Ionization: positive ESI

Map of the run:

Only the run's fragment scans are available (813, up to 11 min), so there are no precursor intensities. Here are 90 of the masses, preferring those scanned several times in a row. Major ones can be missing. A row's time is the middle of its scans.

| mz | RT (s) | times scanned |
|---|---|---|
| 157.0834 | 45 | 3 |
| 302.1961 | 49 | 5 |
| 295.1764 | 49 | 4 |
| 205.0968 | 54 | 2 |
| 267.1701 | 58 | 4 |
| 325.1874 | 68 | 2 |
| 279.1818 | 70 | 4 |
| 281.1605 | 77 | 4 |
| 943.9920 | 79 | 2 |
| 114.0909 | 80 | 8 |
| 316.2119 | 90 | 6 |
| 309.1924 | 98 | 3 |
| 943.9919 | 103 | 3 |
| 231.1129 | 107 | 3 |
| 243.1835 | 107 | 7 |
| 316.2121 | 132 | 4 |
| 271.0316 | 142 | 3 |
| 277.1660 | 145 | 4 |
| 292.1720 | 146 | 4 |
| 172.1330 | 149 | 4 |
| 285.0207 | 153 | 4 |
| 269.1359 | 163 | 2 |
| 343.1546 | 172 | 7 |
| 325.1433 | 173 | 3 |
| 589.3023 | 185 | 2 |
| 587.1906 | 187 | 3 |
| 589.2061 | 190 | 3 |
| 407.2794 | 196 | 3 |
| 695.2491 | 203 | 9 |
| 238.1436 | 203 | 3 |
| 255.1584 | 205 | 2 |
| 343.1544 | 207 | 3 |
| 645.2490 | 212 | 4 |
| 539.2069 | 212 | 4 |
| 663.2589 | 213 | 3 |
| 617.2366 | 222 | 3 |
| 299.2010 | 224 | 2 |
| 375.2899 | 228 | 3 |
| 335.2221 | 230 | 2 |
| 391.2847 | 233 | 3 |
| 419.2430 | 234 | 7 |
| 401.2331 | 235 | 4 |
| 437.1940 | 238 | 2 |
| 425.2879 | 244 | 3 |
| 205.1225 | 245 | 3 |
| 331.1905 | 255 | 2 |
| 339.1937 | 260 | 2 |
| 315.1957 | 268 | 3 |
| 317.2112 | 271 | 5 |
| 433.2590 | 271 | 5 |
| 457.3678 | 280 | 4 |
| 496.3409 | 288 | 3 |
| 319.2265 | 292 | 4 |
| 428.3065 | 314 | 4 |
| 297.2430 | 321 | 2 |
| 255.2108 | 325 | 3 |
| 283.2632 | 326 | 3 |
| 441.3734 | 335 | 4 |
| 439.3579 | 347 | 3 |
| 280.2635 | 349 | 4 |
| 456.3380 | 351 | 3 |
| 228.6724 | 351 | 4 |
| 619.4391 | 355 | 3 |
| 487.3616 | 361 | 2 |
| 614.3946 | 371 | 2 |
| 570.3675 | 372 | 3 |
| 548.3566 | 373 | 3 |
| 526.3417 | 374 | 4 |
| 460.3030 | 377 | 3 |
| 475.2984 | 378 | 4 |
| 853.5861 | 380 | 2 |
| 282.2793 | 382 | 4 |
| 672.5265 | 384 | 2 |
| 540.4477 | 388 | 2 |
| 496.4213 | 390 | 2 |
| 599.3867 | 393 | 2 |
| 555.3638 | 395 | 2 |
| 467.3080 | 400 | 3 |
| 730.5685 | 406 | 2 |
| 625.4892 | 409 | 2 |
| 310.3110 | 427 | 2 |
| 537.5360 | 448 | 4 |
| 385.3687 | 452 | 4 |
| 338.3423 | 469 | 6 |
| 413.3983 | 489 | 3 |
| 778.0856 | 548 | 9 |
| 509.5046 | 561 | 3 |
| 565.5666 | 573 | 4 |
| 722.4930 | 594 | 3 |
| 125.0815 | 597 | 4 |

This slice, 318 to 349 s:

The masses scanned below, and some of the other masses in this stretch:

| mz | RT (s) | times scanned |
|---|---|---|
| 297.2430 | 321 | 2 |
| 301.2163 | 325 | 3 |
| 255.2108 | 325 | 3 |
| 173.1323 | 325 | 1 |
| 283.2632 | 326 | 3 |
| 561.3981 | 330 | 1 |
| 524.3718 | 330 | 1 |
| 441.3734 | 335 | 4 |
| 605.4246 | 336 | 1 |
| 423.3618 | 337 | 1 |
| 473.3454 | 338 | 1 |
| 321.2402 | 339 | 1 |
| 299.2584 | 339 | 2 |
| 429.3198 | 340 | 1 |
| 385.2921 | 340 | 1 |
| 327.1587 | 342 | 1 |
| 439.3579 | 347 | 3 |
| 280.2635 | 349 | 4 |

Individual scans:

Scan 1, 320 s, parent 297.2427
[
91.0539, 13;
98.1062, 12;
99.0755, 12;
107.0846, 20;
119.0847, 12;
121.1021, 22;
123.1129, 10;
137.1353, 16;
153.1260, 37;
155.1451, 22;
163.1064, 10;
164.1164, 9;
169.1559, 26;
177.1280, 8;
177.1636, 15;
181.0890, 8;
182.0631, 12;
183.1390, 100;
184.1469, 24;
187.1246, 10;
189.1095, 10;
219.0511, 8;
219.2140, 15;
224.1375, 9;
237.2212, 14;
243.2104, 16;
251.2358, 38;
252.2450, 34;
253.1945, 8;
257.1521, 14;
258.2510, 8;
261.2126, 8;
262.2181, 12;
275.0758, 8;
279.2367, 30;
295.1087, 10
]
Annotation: Composition C18H33O3+; not identified further.

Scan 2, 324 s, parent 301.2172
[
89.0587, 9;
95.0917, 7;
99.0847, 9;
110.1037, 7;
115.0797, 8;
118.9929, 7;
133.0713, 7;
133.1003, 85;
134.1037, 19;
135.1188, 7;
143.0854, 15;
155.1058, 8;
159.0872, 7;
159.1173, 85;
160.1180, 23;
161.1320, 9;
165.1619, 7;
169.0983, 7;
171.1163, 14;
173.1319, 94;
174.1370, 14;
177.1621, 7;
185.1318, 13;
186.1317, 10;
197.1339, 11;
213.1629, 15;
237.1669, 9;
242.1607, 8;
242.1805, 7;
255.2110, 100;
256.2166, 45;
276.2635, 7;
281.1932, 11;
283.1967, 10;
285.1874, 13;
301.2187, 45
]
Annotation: Composition C20H29O2+; not identified further. A better scan would help confirm this.

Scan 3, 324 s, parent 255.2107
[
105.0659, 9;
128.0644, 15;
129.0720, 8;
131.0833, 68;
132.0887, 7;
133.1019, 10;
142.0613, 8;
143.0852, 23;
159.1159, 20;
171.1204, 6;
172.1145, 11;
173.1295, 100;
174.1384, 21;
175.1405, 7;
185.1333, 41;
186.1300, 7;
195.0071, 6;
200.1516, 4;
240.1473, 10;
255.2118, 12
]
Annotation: Tentative composition C19H27+. May be an in-source fragment. Much of the strong signal is not assigned to this ion.

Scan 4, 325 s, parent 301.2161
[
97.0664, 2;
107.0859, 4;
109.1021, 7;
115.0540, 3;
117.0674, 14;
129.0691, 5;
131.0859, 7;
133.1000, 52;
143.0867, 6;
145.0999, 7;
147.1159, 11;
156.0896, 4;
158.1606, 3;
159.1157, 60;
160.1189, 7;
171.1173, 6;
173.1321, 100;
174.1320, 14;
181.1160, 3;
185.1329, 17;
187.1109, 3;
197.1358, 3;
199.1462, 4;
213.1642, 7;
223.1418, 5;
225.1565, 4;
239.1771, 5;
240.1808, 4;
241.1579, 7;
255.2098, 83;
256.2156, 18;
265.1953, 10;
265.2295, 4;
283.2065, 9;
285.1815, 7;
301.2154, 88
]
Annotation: Composition C20H29O2+; not identified further. A better scan would help confirm this.

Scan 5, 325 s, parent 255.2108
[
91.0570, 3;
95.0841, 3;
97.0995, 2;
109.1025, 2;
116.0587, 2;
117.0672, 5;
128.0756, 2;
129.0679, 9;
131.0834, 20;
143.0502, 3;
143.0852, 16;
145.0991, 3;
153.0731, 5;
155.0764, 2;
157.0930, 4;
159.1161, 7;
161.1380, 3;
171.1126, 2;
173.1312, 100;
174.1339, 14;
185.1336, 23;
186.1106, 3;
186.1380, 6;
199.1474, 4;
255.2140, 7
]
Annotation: Tentative composition C19H27+. May be an in-source fragment.

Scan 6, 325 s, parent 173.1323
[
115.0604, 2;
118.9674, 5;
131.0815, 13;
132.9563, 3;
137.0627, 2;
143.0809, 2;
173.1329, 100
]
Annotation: Composition C13H17+; not identified further. May be an in-source fragment.

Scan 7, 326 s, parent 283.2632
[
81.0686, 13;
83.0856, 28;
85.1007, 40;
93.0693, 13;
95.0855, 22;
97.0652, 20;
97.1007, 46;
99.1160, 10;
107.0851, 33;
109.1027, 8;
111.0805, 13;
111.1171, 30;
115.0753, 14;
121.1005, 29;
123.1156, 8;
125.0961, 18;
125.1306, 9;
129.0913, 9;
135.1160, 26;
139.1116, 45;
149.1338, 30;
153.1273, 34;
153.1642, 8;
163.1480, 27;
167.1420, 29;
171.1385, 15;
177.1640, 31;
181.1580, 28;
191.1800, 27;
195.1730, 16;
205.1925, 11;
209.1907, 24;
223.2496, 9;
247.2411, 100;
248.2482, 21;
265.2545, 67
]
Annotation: Composition C18H35O2+; not identified further.

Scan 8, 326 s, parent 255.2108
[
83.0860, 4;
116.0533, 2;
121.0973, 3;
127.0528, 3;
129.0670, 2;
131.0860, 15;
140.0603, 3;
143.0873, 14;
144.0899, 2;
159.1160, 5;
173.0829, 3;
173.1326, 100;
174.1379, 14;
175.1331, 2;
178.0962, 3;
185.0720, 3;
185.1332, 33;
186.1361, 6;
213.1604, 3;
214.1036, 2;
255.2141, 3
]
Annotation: Tentative composition C19H27+. May be an in-source fragment.

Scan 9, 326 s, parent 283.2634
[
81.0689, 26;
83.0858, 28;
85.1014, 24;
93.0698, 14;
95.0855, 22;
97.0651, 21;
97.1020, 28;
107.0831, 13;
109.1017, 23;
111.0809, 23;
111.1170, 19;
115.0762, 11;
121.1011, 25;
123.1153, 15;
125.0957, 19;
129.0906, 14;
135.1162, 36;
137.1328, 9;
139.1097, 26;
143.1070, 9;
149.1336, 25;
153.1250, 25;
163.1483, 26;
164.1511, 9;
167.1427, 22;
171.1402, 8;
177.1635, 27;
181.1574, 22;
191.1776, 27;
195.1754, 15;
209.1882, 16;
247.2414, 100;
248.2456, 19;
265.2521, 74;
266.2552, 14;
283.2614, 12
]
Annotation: Composition C18H35O2+; not identified further.

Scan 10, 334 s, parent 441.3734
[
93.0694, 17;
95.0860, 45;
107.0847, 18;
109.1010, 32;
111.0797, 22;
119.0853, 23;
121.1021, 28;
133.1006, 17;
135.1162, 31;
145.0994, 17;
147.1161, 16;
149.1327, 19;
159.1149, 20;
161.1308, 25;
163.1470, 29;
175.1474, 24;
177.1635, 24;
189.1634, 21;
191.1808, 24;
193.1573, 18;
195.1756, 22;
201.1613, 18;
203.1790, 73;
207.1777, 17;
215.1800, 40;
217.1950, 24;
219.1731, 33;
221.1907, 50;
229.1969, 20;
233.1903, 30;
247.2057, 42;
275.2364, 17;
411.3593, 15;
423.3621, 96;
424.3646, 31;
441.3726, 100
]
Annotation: Composition C30H49O2+; not identified further. Class: Prenol lipids.

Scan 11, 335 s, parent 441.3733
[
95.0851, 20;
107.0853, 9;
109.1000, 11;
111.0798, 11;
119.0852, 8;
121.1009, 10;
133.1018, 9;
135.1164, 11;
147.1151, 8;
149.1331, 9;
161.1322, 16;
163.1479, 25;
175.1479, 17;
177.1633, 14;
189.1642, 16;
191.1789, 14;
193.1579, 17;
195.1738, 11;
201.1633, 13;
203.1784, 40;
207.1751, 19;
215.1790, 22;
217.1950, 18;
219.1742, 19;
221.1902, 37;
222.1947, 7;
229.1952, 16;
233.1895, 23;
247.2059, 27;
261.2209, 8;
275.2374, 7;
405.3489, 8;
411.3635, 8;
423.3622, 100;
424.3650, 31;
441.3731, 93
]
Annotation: Composition C30H49O2+; not identified further. Class: Prenol lipids.

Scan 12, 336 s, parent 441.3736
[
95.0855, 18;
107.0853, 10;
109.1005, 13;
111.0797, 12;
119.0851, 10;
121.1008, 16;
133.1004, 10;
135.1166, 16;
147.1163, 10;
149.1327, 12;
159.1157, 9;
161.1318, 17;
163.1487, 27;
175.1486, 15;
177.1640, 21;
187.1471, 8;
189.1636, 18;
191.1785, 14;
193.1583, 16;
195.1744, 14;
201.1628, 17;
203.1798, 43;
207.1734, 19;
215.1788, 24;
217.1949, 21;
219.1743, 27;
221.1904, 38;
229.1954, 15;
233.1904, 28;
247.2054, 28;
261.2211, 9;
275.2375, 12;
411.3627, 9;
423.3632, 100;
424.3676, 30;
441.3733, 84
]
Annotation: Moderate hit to Soyaspongenol C, CC1(C)C=CC2(C)CCC3(C)C(=CCC4C5(C)CCC(O)C(C)(CO)C5CCC43C)C2C1; C30H48O2 as [M+H]+. The formula is firmer than the structure. Class: Prenol lipids.

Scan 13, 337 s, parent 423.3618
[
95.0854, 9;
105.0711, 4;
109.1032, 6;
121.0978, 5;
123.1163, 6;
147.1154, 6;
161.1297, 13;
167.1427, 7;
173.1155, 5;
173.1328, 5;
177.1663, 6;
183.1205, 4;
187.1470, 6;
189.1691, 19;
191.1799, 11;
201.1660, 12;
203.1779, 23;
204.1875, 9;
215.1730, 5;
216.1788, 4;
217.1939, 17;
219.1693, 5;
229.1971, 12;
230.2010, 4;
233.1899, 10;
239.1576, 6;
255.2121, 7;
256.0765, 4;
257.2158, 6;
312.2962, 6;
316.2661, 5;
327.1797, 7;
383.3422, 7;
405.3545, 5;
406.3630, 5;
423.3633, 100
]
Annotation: Elutes with scan 12, and together they fit one molecule, C30H48O2, as [M+H]+ there and [M+H-H2O]+ here. The ion is then C30H47O+.

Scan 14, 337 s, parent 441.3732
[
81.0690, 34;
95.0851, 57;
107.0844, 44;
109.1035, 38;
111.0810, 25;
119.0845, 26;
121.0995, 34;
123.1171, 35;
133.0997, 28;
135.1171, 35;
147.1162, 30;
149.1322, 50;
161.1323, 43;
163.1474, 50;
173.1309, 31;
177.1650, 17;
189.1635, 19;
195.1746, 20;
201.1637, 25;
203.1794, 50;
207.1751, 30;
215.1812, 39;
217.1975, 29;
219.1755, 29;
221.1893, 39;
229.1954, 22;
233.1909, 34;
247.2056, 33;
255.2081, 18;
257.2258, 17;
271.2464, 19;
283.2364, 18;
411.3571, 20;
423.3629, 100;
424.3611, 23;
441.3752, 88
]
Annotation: Composition C30H49O2+; not identified further. Class: Prenol lipids.

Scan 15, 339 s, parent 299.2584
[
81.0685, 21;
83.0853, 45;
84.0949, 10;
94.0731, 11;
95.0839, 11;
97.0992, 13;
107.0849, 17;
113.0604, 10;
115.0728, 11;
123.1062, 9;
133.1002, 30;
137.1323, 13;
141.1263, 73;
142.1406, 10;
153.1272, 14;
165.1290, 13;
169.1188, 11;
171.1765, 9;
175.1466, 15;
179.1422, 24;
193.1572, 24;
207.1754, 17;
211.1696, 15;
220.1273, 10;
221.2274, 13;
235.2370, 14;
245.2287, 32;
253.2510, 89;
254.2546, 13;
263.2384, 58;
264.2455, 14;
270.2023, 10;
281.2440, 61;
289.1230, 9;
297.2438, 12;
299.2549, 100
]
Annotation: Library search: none. Formula: undetermined. Mass differences fit 2 H2O to 263.2384. Small ions: 153.1272 C10H17O+, 137.1323 C10H17+, 83.0853 C6H11+.

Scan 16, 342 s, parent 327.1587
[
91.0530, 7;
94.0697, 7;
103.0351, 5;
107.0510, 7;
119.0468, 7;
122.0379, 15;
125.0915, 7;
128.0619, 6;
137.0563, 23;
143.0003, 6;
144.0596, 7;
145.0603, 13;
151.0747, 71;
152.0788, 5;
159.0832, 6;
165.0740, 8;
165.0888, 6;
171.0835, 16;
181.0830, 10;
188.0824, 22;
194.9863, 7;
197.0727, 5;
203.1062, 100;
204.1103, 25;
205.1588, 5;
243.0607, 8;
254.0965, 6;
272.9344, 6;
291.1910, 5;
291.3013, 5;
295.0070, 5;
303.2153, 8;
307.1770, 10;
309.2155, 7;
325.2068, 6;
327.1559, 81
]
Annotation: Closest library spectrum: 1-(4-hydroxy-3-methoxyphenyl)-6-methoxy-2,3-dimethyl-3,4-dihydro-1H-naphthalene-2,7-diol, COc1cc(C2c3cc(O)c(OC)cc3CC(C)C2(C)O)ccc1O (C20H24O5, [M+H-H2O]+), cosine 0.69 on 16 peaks; too weak to name it. Formula: undetermined.

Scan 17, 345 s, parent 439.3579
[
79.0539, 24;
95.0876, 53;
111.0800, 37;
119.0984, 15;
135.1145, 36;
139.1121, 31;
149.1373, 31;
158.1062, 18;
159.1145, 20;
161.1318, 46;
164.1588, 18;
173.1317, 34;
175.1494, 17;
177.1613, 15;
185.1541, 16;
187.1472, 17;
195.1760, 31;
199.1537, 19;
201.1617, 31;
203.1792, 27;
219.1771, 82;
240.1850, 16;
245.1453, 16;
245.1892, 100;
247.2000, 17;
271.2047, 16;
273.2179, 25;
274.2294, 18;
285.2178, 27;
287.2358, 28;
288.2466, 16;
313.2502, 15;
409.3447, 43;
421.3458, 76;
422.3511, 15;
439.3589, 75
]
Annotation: Composition C30H47O2+; not identified further.

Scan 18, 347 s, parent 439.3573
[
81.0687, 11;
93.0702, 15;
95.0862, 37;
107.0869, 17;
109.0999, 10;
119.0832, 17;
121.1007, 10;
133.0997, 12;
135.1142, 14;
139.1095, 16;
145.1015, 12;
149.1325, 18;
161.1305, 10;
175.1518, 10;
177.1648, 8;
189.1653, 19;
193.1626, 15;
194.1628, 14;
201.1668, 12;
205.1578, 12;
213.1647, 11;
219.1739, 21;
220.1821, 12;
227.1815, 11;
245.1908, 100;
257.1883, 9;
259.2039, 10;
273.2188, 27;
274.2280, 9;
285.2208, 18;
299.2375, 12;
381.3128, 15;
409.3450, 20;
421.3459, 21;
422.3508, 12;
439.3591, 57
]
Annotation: Composition C30H47O2+; not identified further.

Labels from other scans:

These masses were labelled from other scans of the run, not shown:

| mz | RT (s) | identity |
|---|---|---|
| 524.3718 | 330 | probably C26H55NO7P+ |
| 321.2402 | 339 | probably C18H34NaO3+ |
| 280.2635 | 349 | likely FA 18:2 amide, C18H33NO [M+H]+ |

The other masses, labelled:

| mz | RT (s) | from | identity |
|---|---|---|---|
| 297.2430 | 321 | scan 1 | probably C18H33O3+ |
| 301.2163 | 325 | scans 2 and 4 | probably C20H29O2+ |
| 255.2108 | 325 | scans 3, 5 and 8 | tentatively C19H27+ (the spectrum may be mixed) |
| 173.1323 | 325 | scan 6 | probably C13H17+ |
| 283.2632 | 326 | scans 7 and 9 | C18H35O2+ |
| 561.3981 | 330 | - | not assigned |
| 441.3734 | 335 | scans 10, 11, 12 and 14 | tentatively Soyaspongenol C or an isomer, C30H48O2 [M+H]+ |
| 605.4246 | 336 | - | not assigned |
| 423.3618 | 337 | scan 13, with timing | probably [M+H-H2O]+ of the molecule that gives 441.3734 (tentatively Soyaspongenol C or an isomer) |
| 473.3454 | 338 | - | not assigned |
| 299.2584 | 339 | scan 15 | not assigned |
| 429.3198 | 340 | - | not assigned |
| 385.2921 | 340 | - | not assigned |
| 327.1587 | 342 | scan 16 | not assigned |
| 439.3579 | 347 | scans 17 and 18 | probably C30H47O2+ |

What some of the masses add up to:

- At 335 s, 2 masses probably come from one molecule, tentatively Soyaspongenol C or an isomer (C30H48O2): 441.3734 [M+H]+ and 423.3618 [M+H-H2O]+.